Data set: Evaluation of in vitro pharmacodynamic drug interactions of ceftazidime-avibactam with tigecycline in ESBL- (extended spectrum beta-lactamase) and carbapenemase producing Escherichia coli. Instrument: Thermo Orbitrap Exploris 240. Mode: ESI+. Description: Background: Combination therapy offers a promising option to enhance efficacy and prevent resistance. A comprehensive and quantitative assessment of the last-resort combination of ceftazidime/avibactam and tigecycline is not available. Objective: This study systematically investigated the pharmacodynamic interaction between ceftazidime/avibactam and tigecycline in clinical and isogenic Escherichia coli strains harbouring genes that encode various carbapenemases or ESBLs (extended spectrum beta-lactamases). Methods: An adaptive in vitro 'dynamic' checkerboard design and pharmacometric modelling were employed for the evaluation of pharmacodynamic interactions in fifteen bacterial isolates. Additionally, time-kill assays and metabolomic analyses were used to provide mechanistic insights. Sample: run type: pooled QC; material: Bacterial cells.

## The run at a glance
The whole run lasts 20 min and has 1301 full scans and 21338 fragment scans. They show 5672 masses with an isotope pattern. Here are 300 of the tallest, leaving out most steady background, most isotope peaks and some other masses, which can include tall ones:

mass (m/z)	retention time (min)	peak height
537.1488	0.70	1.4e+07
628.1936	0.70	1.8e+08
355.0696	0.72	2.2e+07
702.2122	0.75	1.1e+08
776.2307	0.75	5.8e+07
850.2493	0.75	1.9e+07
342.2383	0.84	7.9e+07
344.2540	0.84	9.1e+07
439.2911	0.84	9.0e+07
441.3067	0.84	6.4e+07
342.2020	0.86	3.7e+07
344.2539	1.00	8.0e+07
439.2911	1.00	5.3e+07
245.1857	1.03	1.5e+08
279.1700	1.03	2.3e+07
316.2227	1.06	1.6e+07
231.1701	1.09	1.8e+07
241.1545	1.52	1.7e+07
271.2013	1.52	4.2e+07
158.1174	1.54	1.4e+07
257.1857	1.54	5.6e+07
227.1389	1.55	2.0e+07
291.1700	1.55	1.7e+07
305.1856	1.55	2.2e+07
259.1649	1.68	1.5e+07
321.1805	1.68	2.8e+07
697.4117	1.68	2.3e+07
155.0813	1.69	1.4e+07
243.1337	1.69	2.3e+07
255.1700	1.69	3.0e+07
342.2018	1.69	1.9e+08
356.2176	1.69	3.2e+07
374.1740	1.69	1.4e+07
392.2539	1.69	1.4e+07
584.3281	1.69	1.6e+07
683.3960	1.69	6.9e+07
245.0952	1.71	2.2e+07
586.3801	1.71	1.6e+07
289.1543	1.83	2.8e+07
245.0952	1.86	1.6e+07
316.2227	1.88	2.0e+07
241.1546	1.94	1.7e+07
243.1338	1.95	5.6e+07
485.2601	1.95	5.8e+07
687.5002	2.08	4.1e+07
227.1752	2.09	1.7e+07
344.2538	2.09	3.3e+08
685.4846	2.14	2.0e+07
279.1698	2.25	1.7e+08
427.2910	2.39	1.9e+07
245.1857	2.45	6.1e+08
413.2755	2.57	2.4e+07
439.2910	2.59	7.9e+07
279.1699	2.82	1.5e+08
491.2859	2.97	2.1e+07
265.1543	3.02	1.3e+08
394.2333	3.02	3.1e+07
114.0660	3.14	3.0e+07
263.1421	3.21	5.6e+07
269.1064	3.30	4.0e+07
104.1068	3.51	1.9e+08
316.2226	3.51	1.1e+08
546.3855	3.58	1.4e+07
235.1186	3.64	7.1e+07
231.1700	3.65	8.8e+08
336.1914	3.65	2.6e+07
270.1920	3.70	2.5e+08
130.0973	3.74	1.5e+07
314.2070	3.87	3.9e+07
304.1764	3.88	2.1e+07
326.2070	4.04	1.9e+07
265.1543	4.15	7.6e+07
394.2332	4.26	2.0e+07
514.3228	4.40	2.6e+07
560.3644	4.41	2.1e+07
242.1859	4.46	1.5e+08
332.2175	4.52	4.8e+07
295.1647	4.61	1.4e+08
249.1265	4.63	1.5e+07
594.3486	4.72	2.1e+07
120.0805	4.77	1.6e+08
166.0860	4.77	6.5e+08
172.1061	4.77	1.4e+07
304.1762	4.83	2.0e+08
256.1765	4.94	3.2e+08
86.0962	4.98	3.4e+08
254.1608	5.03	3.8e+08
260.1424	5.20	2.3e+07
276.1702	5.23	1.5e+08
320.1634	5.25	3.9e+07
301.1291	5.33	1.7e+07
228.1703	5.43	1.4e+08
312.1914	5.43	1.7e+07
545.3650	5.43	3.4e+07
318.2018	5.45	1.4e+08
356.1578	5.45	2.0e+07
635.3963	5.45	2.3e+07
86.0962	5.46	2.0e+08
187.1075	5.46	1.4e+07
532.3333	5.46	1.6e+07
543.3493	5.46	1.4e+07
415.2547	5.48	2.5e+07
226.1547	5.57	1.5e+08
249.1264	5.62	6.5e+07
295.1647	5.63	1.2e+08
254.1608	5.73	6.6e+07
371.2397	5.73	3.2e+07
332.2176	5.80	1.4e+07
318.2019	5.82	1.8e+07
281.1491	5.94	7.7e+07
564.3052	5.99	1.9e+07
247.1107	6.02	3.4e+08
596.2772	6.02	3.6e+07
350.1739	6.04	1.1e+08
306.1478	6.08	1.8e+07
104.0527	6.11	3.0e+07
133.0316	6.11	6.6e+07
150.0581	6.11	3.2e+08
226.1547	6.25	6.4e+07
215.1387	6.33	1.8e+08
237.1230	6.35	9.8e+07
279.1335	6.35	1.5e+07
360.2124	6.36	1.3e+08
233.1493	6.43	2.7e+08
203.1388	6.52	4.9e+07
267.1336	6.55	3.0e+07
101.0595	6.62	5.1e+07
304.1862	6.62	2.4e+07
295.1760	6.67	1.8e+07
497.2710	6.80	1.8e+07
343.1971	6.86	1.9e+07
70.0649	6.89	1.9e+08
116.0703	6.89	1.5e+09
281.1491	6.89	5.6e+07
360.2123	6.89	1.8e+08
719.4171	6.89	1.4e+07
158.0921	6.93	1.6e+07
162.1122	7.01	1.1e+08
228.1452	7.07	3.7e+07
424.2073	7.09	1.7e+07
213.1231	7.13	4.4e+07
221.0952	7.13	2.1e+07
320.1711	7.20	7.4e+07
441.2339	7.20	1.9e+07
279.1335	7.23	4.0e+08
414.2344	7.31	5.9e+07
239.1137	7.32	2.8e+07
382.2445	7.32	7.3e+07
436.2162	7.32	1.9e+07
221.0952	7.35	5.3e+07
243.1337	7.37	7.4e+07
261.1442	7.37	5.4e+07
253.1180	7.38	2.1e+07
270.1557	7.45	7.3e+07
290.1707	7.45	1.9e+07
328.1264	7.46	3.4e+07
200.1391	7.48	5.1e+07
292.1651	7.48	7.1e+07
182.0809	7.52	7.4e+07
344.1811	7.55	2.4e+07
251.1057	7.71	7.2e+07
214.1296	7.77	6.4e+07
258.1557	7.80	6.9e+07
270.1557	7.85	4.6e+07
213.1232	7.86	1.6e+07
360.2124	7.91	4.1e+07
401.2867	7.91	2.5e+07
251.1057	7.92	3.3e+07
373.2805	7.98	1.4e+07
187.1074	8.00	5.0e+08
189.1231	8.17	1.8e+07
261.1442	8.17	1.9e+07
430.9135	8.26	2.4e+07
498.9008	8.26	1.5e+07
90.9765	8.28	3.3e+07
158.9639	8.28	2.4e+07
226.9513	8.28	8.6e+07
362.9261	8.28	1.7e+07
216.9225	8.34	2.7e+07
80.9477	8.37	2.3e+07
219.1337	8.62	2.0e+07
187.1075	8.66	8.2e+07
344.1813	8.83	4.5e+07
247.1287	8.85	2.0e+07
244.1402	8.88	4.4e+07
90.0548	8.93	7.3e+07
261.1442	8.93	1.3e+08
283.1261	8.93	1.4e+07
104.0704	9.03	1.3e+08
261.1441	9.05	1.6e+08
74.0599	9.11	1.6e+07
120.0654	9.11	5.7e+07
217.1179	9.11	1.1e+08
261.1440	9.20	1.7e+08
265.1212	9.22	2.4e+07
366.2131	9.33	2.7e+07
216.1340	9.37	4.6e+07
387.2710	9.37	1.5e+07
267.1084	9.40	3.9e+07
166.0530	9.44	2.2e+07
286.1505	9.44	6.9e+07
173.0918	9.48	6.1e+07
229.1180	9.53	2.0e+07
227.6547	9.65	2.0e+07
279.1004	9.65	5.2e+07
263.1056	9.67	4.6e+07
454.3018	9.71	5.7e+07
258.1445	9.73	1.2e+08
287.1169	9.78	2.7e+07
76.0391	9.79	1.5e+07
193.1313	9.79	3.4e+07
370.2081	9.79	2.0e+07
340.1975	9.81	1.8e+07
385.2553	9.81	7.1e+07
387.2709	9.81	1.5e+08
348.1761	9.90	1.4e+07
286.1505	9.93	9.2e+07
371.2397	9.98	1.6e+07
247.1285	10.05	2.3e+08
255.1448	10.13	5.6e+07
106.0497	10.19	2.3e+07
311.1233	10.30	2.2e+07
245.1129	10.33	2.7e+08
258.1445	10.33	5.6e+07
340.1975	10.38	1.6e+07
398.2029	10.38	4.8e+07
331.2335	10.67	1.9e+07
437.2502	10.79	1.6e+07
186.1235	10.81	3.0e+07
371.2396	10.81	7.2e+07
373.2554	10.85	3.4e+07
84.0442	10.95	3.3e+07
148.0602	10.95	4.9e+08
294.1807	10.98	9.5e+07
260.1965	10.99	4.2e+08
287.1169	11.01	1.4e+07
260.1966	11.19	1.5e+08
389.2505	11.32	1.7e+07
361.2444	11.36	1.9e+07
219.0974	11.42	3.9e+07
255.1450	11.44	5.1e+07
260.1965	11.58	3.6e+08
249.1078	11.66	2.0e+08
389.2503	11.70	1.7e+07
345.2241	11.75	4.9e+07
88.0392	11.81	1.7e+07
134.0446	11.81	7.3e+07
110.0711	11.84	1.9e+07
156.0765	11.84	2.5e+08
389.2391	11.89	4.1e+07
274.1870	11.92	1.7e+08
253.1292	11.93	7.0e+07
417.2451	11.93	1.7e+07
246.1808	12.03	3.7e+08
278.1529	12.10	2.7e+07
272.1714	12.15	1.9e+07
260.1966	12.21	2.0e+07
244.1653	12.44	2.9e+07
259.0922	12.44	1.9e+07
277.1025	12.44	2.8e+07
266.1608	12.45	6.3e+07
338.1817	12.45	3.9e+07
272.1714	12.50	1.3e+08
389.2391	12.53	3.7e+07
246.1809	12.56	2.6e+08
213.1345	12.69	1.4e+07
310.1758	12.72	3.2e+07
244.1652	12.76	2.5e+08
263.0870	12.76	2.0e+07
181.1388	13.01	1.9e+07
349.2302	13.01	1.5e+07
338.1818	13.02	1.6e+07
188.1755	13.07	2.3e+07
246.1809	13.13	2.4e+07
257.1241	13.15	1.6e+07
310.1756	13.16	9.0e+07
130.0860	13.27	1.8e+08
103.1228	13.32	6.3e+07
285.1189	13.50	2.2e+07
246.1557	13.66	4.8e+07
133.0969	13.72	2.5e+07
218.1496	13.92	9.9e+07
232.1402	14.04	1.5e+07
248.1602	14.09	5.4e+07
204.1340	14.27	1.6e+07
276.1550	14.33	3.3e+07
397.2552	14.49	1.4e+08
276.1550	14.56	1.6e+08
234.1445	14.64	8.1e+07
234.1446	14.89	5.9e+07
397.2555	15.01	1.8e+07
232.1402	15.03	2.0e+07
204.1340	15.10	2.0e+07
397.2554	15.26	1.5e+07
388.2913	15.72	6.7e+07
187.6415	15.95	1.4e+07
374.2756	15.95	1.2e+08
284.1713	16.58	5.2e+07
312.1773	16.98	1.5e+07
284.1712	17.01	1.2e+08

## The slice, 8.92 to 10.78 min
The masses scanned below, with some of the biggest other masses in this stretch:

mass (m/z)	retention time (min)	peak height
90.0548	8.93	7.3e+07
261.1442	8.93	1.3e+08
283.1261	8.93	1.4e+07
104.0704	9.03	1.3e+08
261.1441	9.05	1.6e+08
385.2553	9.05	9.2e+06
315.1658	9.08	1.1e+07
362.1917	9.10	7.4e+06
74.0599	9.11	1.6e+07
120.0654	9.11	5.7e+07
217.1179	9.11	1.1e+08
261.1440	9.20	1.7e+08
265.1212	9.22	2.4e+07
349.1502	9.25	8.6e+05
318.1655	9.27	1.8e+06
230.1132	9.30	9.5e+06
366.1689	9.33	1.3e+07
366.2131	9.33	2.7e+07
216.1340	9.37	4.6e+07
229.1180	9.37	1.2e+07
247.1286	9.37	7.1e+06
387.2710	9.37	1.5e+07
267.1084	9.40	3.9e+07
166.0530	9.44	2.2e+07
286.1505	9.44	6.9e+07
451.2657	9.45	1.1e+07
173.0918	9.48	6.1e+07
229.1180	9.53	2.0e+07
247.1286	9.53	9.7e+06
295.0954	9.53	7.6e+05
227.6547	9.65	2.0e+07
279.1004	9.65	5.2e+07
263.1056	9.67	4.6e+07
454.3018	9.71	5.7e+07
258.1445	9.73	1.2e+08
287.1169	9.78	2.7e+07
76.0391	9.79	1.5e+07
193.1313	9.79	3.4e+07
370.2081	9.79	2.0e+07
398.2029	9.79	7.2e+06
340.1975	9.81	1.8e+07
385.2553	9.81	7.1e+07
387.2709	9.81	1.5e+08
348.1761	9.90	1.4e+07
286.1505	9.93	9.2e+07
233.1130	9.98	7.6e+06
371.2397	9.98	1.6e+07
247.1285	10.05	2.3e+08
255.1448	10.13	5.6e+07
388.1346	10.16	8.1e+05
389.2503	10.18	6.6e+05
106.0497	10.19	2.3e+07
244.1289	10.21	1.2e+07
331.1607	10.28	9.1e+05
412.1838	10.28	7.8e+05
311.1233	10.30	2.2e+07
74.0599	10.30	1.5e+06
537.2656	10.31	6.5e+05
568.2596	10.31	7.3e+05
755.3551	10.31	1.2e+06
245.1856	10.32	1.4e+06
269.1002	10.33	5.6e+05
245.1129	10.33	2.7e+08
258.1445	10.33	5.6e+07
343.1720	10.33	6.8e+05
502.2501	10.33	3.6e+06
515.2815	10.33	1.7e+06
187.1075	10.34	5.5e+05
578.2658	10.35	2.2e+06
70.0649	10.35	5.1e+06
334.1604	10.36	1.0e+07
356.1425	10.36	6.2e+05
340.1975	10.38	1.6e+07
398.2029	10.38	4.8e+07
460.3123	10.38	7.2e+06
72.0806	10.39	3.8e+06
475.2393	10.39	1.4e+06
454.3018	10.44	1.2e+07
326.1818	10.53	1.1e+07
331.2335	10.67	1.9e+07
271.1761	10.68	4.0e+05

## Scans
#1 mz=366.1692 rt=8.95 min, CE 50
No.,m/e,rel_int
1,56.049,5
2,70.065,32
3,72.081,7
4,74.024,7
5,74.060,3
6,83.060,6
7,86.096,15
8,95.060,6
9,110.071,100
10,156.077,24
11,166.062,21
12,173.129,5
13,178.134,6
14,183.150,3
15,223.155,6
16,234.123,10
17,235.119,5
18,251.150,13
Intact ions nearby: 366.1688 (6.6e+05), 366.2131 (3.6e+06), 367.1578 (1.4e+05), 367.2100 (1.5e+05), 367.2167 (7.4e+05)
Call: Likely formula C14H27N3O6S ([M+H]+, ion C14H28N3O6S+). (p = 0.92) Class: Polypeptides. A better scan would help confirm this. The spectrum may be mixed.
Ranked candidates for C14H27N3O6S [M+H]+:
- CC(C)C(NC(=O)C(N)C(C)O)C(=O)NC(CCS(C)=O)C(=O)O (in silico): 0.16
- other: 0.84
Peak formulas, by exact mass:
- 234.123 C12H16N3O2+
- 178.134 C10H16N3+
- 173.129 C8H17N2O2+
- 166.062 C9H10O3+•
- 156.077 C6H10N3O2+
- 110.071 C5H8N3+
- 95.060 C5H7N2+
- 86.096 C5H12N+
- 83.060 C4H7N2+
- 74.024 C2H4NO2+
- 72.081 C4H10N+
- 70.065 C4H8N+
- 56.049 C3H6N+

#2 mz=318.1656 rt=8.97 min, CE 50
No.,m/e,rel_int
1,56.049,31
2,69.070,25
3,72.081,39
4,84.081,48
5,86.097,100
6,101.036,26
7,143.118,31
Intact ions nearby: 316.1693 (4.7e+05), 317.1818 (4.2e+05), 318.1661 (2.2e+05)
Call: Likely formula C13H23N3O6 ([M+H]+, ion C13H24N3O6+). (p = 0.76).
Ranked candidates for C13H23N3O6 [M+H]+:
- CCC(C)C(NC(=O)CN)C(=O)NC(C(=O)O)C(C)C(=O)O (in silico): 0.07
- Gly-Ile-Glu, CCC(C)C(NC(=O)CN)C(=O)NC(CCC(=O)O)C(=O)O: 0.06
- other: 0.87
Peak formulas, by exact mass:
- 143.118 C7H15N2O+
- 86.097 C5H12N+
- 84.081 C5H10N+
- 72.081 C4H10N+
- 69.070 C5H9+
- 56.049 C3H6N+

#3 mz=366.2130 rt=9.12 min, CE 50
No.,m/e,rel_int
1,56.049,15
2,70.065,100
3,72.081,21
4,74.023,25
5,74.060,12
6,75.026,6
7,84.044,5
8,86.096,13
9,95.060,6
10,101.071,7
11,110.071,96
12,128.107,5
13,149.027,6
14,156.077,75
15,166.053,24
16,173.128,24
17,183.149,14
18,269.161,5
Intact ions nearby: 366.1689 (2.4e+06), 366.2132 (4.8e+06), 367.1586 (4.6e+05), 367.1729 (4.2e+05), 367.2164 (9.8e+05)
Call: Tentatively CCC(C)C(NC(=O)C1CCCN1)C(=O)NC(Cc1cnc[nH]1)C(=O)O or a related isomer (C17H27N5O4, [M+H]+). (p = 0.51).
Ranked candidates for C17H27N5O4 [M+H]+:
- CCC(C)C(NC(=O)C1CCCN1)C(=O)NC(Cc1cnc[nH]1)C(=O)O: 0.18
- CC(C)CC(NC(=O)C1CCCN1)C(=O)NC(Cc1cnc[nH]1)C(=O)O: 0.08
- other: 0.74
Peak formulas, by exact mass:
- 269.161 C12H21N4O3+ loss of C5H7NO
- 183.149 C10H19N2O+
- 173.128 C8H17N2O2+
- 166.053 C11H6N2+•
- 156.077 C6H10N3O2+
- 128.107 C7H14NO+
- 110.071 C5H8N3+
- 101.071 C4H9N2O+
- 95.060 C5H7N2+
- 86.096 C5H12N+
- 84.044 C4H6NO+
- 74.060 C3H8NO+
- 74.023 C2H4NO2+
- 72.081 C4H10N+
- 70.065 C4H8N+
- 56.049 C3H6N+

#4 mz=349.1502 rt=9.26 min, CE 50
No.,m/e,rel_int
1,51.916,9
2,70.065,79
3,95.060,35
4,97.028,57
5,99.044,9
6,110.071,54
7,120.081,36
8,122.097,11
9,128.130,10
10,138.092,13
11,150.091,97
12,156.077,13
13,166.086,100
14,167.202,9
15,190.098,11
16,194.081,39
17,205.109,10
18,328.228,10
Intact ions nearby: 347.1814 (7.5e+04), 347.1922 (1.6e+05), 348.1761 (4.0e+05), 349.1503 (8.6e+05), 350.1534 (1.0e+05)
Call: Ion formula probably C16H21N4O5+. (p = 0.86). Class: Carboxylic acids and derivatives.
Peak formulas, by exact mass:
- 205.109 C12H15NO2+•
- 194.081 C10H12NO3+
- 190.098 C10H12N3O+
- 166.086 C9H12NO2+
- 156.077 C6H10N3O2+
- 150.091 C9H12NO+
- 138.092 C8H12NO+
- 122.097 C8H12N+
- 120.081 C8H10N+
- 110.071 C5H8N3+
- 99.044 C5H7O2+
- 97.028 C5H5O2+
- 95.060 C5H7N2+
- 70.065 C4H8N+

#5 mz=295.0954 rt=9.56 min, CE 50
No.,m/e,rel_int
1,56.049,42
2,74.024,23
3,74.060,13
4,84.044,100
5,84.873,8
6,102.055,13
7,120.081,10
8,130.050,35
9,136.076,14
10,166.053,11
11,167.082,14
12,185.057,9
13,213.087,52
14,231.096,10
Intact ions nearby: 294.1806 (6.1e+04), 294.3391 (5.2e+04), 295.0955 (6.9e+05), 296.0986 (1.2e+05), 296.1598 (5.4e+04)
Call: Tentatively C[S+]([O-])CCC(NC(=O)C(N)CCC(=O)O)C(=O)O or a related isomer (C10H18N2O6S, [M+H]+). (p = 0.51). Class: Carboxylic acids and derivatives.
Ranked candidates for C10H18N2O6S [M+H]+:
- C[S+]([O-])CCC(NC(=O)C(N)CCC(=O)O)C(=O)O: 0.36
- gamma-Glutamyl-methionine sulfoxide, C[S+]([O-])CCC(NC(=O)CCC(N)C(=O)O)C(=O)O: 0.14
- CSCCC(N)C(=O)OOC(=O)C(N)CCC(=O)O: 0.04
- CS(=O)CCC(N)C(=O)NC(CCC(=O)O)C(=O)O (in silico): 0.03
- other: 0.43
Peak formulas, by exact mass:
- 213.087 C9H13N2O4+
- 167.082 C8H11N2O2+
- 166.053 C5H12NO3S+
- 136.076 C8H10NO+
- 130.050 C5H8NO3+
- 120.081 C8H10N+
- 102.055 C4H8NO2+
- 84.044 C4H6NO+
- 74.060 C3H8NO+
- 74.024 C2H4NO2+
- 56.049 C3H6N+

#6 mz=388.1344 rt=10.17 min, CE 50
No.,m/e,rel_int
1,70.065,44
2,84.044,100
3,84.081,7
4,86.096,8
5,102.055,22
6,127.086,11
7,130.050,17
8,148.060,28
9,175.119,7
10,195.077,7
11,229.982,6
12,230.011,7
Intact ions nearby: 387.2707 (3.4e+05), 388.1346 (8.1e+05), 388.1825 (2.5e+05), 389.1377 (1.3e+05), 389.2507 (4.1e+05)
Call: Ion formula probably C15H22N3O9+. (p = 0.86).
Peak formulas, by exact mass:
- 148.060 C5H10NO4+
- 130.050 C5H8NO3+
- 127.086 C6H11N2O+
- 102.055 C4H8NO2+
- 86.096 C5H12N+
- 84.081 C5H10N+
- 84.044 C4H6NO+
- 70.065 C4H8N+

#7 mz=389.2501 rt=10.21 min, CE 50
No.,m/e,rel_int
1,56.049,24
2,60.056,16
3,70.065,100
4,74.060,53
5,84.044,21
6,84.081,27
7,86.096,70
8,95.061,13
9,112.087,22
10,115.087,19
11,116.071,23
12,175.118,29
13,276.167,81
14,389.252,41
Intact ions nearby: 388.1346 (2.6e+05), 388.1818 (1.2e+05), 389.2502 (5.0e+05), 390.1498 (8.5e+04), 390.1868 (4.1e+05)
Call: Likely formula C16H32N6O5 ([M+H]+, ion C16H33N6O5+). (p = 0.99). Class: Polypeptides.
Peak formulas, by exact mass:
- 389.252 precursor
- 276.167 C10H22N5O4+
- 175.118 C6H15N4O2+
- 116.071 C5H10NO2+
- 115.087 C5H11N2O+
- 112.087 C5H10N3+
- 95.061 C5H7N2+
- 86.096 C5H12N+
- 84.081 C5H10N+
- 84.044 C4H6NO+
- 74.060 C3H8NO+
- 70.065 C4H8N+
- 56.049 C3H6N+

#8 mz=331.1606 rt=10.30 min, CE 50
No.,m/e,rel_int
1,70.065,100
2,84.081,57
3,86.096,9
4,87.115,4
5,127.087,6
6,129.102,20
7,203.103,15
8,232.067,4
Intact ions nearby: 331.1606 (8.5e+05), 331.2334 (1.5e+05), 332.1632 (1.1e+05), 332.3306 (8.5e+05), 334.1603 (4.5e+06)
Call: Likely formula C13H22N4O6 ([M+H]+, ion C13H23N4O6+). (p = 0.87).
Peak formulas, by exact mass:
- 203.103 C8H15N2O4+
- 129.102 C6H13N2O+
- 127.087 C6H11N2O+
- 86.096 C5H12N+
- 84.081 C5H10N+
- 70.065 C4H8N+

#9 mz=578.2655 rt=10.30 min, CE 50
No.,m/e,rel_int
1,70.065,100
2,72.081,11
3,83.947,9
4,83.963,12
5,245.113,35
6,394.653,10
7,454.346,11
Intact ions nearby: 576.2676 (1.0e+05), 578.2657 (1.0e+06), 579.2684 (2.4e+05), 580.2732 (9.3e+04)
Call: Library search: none. Formula: undetermined. Fragments with one fitting formula: 72.081 C4H10N+, 70.065 C4H8N+. Commonly read as 70.065 (proline immonium), though other structures fit.

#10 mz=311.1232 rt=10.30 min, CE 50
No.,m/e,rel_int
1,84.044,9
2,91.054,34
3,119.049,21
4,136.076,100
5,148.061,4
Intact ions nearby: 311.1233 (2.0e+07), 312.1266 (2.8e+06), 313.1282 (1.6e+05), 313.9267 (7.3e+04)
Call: Likely tyrosylglutamic acid, NC(Cc1ccc(O)cc1)C(=O)NC(CCC(=O)O)C(=O)O or a close isomer (C14H18N2O6, [M+H]+). (p = 0.77). Class: Carboxylic acids and derivatives.
Peak formulas, by exact mass:
- 148.061 C5H10NO4+
- 136.076 C8H10NO+
- 119.049 C8H7O+
- 91.054 C7H7+
- 84.044 C4H6NO+

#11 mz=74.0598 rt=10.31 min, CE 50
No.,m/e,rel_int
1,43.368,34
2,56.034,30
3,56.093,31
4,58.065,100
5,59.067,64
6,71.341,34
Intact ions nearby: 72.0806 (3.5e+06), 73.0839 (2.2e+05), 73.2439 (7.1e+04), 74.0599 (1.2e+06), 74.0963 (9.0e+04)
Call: The ion is C3H8NO+. A better scan would help confirm this. Some main peaks are unassigned, so the spectrum may be mixed.

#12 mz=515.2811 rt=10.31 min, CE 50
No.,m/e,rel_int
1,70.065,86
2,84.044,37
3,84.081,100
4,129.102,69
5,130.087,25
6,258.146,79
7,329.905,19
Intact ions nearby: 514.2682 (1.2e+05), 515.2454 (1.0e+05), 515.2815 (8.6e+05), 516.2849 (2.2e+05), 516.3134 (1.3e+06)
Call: The ion at 258.146 would be the monomer if this is a proton-bound dimer. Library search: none. Formula: undetermined. Fragments with one fitting formula: 129.102 C6H13N2O+, 84.081 C5H10N+, 84.044 C4H6NO+, 70.065 C4H8N+. Commonly read as 84.081 (lysine or pipecolate immonium), 84.044 (glutamate or glutamine fragment), 70.065 (proline immonium), though other structures fit.

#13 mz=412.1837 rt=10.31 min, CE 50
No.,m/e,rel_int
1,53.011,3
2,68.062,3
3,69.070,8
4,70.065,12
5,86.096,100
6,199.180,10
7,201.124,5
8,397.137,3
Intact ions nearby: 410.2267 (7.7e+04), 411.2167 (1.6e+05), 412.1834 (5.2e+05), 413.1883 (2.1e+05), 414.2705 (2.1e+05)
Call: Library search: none. Tentative formulas, best first: C20H27N3NaO5+ 0.25. Fragments with one fitting formula: 86.096 C5H12N+, 70.065 C4H8N+, 69.070 C5H9+. Commonly read as 86.096 (leucine or isoleucine immonium), though other structures fit.

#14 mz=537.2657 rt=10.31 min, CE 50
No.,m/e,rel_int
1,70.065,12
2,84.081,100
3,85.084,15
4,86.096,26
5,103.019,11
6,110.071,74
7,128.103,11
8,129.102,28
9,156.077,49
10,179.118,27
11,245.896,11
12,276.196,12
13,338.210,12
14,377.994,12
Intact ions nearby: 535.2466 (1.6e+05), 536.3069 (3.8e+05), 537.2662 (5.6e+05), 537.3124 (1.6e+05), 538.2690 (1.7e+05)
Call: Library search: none. Formula: undetermined. Fragments with one fitting formula: 156.077 C6H10N3O2+, 129.102 C6H13N2O+, 110.071 C5H8N3+, 86.096 C5H12N+, 84.081 C5H10N+, 70.065 C4H8N+. Commonly read as 110.071 (histidine immonium), 86.096 (leucine or isoleucine immonium), 84.081 (lysine or pipecolate immonium), though other structures fit.

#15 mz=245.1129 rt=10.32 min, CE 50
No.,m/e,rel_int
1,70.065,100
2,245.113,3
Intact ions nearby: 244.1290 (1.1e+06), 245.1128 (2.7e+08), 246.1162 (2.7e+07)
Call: Likely formula C10H16N2O5 ([M+H]+, ion C10H17N2O5+). (p = 0.74). Class: Carboxylic acids and derivatives. A better scan would help confirm this.
Ranked candidates:
- Prolylglutamic acid, O=C(O)CCC(NC(=O)C1CCCN1)C(=O)O as [M+H]+: 0.25
- CC(CO)C(N)C(=O)NC(CCC(=O)O)C(=O)O as [M+H-H2O]+ (in silico): 0.03
- other: 0.72
Peak formulas, by exact mass:
- 245.113 precursor
- 70.065 C4H8N+

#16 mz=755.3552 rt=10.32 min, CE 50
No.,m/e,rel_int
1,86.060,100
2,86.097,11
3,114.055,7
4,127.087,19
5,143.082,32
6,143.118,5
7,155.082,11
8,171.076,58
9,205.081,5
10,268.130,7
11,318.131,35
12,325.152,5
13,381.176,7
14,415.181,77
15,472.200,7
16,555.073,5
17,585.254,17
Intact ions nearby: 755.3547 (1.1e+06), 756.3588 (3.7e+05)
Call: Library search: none. Tentative formulas, best first: C31H55N4O17+ 0.08. Fragments with one fitting formula: 171.076 C7H11N2O3+, 143.118 C7H15N2O+, 143.082 C6H11N2O2+, 127.087 C6H11N2O+, 114.055 C5H8NO2+, 86.097 C5H12N+, 86.060 C4H8NO+.

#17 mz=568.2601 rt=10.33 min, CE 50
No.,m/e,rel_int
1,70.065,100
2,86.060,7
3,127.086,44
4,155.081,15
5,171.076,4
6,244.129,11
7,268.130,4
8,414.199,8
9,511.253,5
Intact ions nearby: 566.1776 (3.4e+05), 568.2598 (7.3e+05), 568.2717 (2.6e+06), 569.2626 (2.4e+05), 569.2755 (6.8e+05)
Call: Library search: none. Formula: undetermined. Fragments with one fitting formula: 155.081 C7H11N2O2+, 127.086 C6H11N2O+, 86.060 C4H8NO+, 70.065 C4H8N+. Commonly read as 70.065 (proline immonium), though other structures fit. The spectrum may be mixed.

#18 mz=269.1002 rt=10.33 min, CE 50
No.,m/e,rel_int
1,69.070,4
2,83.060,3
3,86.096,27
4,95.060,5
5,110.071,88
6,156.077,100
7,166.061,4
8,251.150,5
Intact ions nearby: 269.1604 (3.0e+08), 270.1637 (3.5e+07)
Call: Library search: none. Formula: undetermined. Fragments with one fitting formula: 156.077 C6H10N3O2+, 110.071 C5H8N3+, 95.060 C5H7N2+, 86.096 C5H12N+. Commonly read as 110.071 (histidine immonium), 86.096 (leucine or isoleucine immonium), though other structures fit. The spectrum may be mixed.

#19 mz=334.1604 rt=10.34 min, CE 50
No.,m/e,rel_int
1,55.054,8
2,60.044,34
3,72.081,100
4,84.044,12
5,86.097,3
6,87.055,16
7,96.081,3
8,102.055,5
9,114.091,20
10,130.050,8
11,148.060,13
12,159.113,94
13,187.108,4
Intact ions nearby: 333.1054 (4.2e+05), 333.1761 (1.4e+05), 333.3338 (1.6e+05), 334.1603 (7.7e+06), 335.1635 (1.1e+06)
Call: Tentatively Ser-Val-Glu, CC(C)C(NC(=O)C(N)CO)C(=O)NC(CCC(=O)O)C(=O)O or a related isomer (C13H23N3O7, [M+H]+). (p = 0.58). Class: Polypeptides.
Peak formulas, by exact mass:
- 159.113 C7H15N2O2+
- 148.060 C5H10NO4+
- 130.050 C5H8NO3+
- 114.091 C6H12NO+
- 102.055 C4H8NO2+
- 87.055 C3H7N2O+
- 84.044 C4H6NO+
- 72.081 C4H10N+
- 60.044 C2H6NO+
- 55.054 C4H7+

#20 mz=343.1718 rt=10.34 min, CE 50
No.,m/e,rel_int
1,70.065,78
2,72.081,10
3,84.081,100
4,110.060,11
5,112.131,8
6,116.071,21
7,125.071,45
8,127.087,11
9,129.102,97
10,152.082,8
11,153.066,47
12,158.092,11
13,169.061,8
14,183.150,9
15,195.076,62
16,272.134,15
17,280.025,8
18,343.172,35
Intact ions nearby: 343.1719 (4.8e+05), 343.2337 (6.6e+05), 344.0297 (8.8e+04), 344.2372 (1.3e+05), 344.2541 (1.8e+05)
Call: Ion formula probably C13H23N6O5+. The call may need more than this one scan. (p = 0.78) The spectrum may be mixed.
Peak formulas, by exact mass:
- 343.172 precursor
- 272.134 C10H18N5O4+ loss of C3H5NO
- 195.076 C9H11N2O3+
- 169.061 C7H9N2O3+
- 158.092 C6H12N3O2+
- 153.066 C7H9N2O2+
- 152.082 C7H10N3O+
- 129.102 C6H13N2O+
- 127.087 C6H11N2O+
- 125.071 C6H9N2O+
- 116.071 C5H10NO2+
- 110.060 C6H8NO+
- 84.081 C5H10N+
- 72.081 C4H10N+
- 70.065 C4H8N+

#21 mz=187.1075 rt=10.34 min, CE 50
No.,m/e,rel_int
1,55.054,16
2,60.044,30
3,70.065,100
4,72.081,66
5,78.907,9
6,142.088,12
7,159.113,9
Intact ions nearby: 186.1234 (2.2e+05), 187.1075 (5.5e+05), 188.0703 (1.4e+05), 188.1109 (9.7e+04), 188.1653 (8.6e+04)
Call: Tentatively Alanyl-proline, CC(N)C(=O)N1CCCC1C(=O)O or a related isomer (C8H14N2O3, [M+H]+). (p = 0.59).
Peak formulas, by exact mass:
- 159.113 C7H15N2O2+ loss of CO
- 72.081 C4H10N+
- 70.065 C4H8N+
- 60.044 C2H6NO+
- 55.054 C4H7+

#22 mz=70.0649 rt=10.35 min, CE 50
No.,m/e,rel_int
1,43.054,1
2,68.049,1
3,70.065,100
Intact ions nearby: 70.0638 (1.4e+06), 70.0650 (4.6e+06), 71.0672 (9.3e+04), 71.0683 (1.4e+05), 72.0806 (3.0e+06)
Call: The ion is C4H8N+. May be an in-source fragment. (p = 0.99).
Peak formulas, by exact mass:
- 70.065 precursor
- 43.054 C3H7+ loss of HCN

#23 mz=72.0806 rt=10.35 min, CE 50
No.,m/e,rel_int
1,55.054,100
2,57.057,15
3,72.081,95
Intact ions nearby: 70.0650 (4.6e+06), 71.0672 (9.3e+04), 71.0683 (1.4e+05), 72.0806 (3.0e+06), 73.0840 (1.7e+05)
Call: The ion is C4H10N+. May be an in-source fragment. (p = 1.00).
Peak formulas, by exact mass:
- 72.081 precursor
- 55.054 C4H7+ loss of NH3

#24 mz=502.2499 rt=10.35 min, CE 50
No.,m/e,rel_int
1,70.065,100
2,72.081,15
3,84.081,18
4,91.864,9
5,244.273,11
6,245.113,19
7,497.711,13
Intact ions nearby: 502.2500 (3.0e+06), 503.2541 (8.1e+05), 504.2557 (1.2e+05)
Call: Likely formula C21H35N5O9 ([M+H]+, ion C21H36N5O9+). (p = 0.97). Class: Polypeptides.
Peak formulas, by exact mass:
- 245.113 C10H17N2O5+
- 84.081 C5H10N+
- 72.081 C4H10N+
- 70.065 C4H8N+

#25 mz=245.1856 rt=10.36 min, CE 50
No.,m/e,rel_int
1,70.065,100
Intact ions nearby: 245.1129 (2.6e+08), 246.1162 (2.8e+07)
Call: Likely formula C12H24N2O3 ([M+H]+, ion C12H25N2O3+). (p = 0.88) Class: Carboxylic acids and derivatives. A better scan would help confirm this. The spectrum may be mixed.
Peak formulas, by exact mass:
- 70.065 C4H8N+

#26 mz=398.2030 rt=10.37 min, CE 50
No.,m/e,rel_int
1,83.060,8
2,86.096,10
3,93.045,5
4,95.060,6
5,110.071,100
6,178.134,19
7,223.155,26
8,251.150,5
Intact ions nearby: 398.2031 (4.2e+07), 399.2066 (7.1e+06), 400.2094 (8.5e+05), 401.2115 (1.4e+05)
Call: Tentatively CCC(C)C(NC(=O)C(N)Cc1cnc[nH]1)C(=O)NC(CCC(=O)O)C(=O)O or a related isomer (C17H27N5O6, [M+H]+). (p = 0.52).
Ranked candidates for C17H27N5O6 [M+H]+:
- CCC(C)C(NC(=O)C(N)Cc1cnc[nH]1)C(=O)NC(CCC(=O)O)C(=O)O: 0.40
- CC(C)CC(NC(=O)C(N)Cc1cnc[nH]1)C(=O)NC(CCC(=O)O)C(=O)O: 0.08
- other: 0.52
Peak formulas, by exact mass:
- 251.150 C12H19N4O2+
- 223.155 C11H19N4O+
- 178.134 C10H16N3+
- 110.071 C5H8N3+
- 95.060 C5H7N2+
- 93.045 C5H5N2+
- 86.096 C5H12N+
- 83.060 C4H7N2+

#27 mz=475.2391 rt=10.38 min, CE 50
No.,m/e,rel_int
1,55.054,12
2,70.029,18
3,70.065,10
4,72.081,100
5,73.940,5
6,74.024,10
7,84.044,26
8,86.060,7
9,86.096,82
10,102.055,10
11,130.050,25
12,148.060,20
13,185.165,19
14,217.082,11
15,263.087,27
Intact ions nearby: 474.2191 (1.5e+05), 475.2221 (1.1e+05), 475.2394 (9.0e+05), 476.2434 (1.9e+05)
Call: Likely formula C20H34N4O9 ([M+H]+, ion C20H35N4O9+). (p = 1.00). Class: Polypeptides.
Peak formulas, by exact mass:
- 263.087 C9H15N2O7+
- 217.082 C8H13N2O5+
- 185.165 C10H21N2O+
- 148.060 C5H10NO4+
- 130.050 C5H8NO3+
- 102.055 C4H8NO2+
- 86.096 C5H12N+
- 86.060 C4H8NO+
- 84.044 C4H6NO+
- 74.024 C2H4NO2+
- 72.081 C4H10N+
- 70.065 C4H8N+
- 70.029 C3H4NO+
- 55.054 C4H7+

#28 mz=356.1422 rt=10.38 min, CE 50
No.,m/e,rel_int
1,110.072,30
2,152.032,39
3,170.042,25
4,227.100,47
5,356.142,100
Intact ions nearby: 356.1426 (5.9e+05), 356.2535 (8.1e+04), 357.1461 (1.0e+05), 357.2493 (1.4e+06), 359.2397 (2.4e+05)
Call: Elutes with scan 19, and together they fit one molecule, C13H23N3O7, as [M+H]+ there and [M+Na]+ here. So this ion is probably C13H23N3NaO7+.
Peak formulas, by exact mass:
- 356.142 precursor
- 227.100 C8H16N2NaO4+
- 170.042 C5H9NNaO4+
- 152.032 C5H7NNaO3+
- 110.072 C5H8N3+

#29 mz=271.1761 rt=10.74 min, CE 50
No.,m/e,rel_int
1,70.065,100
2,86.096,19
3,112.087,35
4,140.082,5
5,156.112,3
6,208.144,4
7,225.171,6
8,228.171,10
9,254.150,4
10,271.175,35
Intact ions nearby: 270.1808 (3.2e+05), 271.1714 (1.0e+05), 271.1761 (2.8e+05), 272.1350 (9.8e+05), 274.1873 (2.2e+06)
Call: Likely formula C12H22N4O3 ([M+H]+, ion C12H23N4O3+). (p = 0.91). Class: Carboxylic acids and derivatives.
Peak formulas, by exact mass:
- 271.175 precursor
- 228.171 C11H22N3O2+ loss of HNCO
- 225.171 C11H21N4O+ loss of CH2O2
- 140.082 C6H10N3O+
- 112.087 C5H10N3+
- 86.096 C5H12N+
- 70.065 C4H8N+

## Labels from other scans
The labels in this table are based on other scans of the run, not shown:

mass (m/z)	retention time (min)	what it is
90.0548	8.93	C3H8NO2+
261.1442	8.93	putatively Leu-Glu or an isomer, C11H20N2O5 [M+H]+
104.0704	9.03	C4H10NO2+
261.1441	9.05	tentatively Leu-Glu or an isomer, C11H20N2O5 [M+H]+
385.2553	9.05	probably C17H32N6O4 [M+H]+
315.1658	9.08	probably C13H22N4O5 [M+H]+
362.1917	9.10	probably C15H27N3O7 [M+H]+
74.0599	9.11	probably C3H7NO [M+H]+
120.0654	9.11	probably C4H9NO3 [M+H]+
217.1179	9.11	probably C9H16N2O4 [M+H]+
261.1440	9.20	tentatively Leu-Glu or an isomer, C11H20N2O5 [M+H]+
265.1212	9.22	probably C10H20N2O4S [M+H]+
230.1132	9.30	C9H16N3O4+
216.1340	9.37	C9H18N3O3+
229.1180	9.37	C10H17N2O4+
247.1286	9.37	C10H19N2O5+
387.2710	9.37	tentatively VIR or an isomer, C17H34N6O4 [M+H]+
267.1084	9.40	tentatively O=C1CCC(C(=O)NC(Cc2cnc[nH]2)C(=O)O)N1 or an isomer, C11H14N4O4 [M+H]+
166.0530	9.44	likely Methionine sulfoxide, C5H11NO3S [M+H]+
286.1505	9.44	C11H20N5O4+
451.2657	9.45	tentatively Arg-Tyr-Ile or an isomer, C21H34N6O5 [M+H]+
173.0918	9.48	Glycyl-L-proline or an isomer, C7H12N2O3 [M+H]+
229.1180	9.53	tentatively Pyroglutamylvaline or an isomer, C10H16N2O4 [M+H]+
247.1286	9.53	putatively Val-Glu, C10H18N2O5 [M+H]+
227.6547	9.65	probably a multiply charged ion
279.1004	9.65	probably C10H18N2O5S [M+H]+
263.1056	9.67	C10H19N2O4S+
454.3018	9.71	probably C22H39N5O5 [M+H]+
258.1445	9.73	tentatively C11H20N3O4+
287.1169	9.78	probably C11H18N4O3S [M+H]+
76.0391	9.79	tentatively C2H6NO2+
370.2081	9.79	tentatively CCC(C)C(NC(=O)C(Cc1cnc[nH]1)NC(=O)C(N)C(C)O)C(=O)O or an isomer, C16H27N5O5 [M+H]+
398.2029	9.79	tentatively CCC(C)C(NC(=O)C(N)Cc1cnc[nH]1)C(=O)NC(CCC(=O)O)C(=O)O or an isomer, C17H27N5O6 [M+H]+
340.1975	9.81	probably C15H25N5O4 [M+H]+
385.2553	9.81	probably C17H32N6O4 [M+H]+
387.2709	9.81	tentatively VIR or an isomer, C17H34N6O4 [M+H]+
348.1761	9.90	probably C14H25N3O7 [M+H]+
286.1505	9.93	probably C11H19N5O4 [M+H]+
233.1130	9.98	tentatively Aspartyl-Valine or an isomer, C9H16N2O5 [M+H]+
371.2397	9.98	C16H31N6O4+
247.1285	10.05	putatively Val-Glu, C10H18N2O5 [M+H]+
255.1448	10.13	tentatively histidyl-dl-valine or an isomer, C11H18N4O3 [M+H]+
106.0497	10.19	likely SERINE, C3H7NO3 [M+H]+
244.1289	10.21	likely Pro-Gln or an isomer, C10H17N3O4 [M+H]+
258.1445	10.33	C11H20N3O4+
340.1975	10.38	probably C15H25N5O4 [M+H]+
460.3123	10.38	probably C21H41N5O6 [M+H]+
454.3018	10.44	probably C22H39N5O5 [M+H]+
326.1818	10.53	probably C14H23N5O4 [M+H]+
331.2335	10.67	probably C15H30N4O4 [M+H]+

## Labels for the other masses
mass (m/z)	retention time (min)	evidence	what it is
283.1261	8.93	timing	probably [M+Na]+ of the molecule that gives 261.1442 (putatively Leu-Glu or an isomer)
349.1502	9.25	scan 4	tentatively C16H21N4O5+
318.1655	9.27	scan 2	probably C13H23N3O6 [M+H]+
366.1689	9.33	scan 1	probably C14H27N3O6S [M+H]+ (the spectrum may be mixed)
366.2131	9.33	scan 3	tentatively CCC(C)C(NC(=O)C1CCCN1)C(=O)NC(Cc1cnc[nH]1)C(=O)O or an isomer, C17H27N5O4 [M+H]+
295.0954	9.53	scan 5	tentatively C[S+]([O-])CCC(NC(=O)C(N)CCC(=O)O)C(=O)O or an isomer, C10H18N2O6S [M+H]+
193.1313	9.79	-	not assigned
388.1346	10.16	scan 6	tentatively C15H22N3O9+
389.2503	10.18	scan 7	probably C16H32N6O5 [M+H]+
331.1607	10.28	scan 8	probably C13H22N4O6 [M+H]+
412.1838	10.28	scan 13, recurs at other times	not assigned (perhaps background, or a peak's tail)
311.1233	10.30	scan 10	likely tyrosylglutamic acid or an isomer, C14H18N2O6 [M+H]+
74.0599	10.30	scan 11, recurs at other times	probably C3H8NO+ (the spectrum may be mixed) (perhaps background, or a peak's tail)
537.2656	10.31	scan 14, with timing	probably [2M+Na]+ of the molecule that gives 258.1445 (C11H19N3O4)
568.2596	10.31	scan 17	not assigned
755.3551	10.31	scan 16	not assigned
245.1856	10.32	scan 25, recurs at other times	probably C12H24N2O3 [M+H]+ (the spectrum may be mixed) (perhaps background, or a peak's tail)
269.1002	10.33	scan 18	not assigned
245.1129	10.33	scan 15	probably C10H16N2O5 [M+H]+
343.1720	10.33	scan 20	tentatively C13H23N6O5+ (the spectrum may be mixed)
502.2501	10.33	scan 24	probably C21H35N5O9 [M+H]+
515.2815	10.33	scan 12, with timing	probably [2M+H]+ of the molecule that gives 258.1445 (C11H19N3O4)
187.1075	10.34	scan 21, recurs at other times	tentatively Alanyl-proline or an isomer, C8H14N2O3 [M+H]+ (perhaps background, or a peak's tail)
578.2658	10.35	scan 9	not assigned
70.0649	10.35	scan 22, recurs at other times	C4H8N+ (perhaps background, or a peak's tail)
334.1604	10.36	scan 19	tentatively Ser-Val-Glu or an isomer, C13H23N3O7 [M+H]+
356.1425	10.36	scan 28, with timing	probably [M+Na]+ of the molecule that gives 334.1604 (tentatively Ser-Val-Glu or an isomer)
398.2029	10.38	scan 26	tentatively CCC(C)C(NC(=O)C(N)Cc1cnc[nH]1)C(=O)NC(CCC(=O)O)C(=O)O or an isomer, C17H27N5O6 [M+H]+
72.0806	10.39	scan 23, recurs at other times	C4H10N+ (perhaps background, or a peak's tail)
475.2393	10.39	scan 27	probably C20H34N4O9 [M+H]+
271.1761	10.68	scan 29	probably C12H22N4O3 [M+H]+

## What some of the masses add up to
- At 8.93 min, 2 masses probably come from one molecule, putatively Leu-Glu or an isomer (C11H20N2O5): 261.1442 [M+H]+ and 283.1261 [M+Na]+.
- At 10.33 min, 3 masses probably come from one molecule, C11H19N3O4: 258.1445 [M+H]+, 515.2815 [2M+H]+ and 537.2656 [2M+Na]+.
- At 10.36 min, 2 masses probably come from one molecule, tentatively Ser-Val-Glu or an isomer (C13H23N3O7): 334.1604 [M+H]+ and 356.1425 [M+Na]+.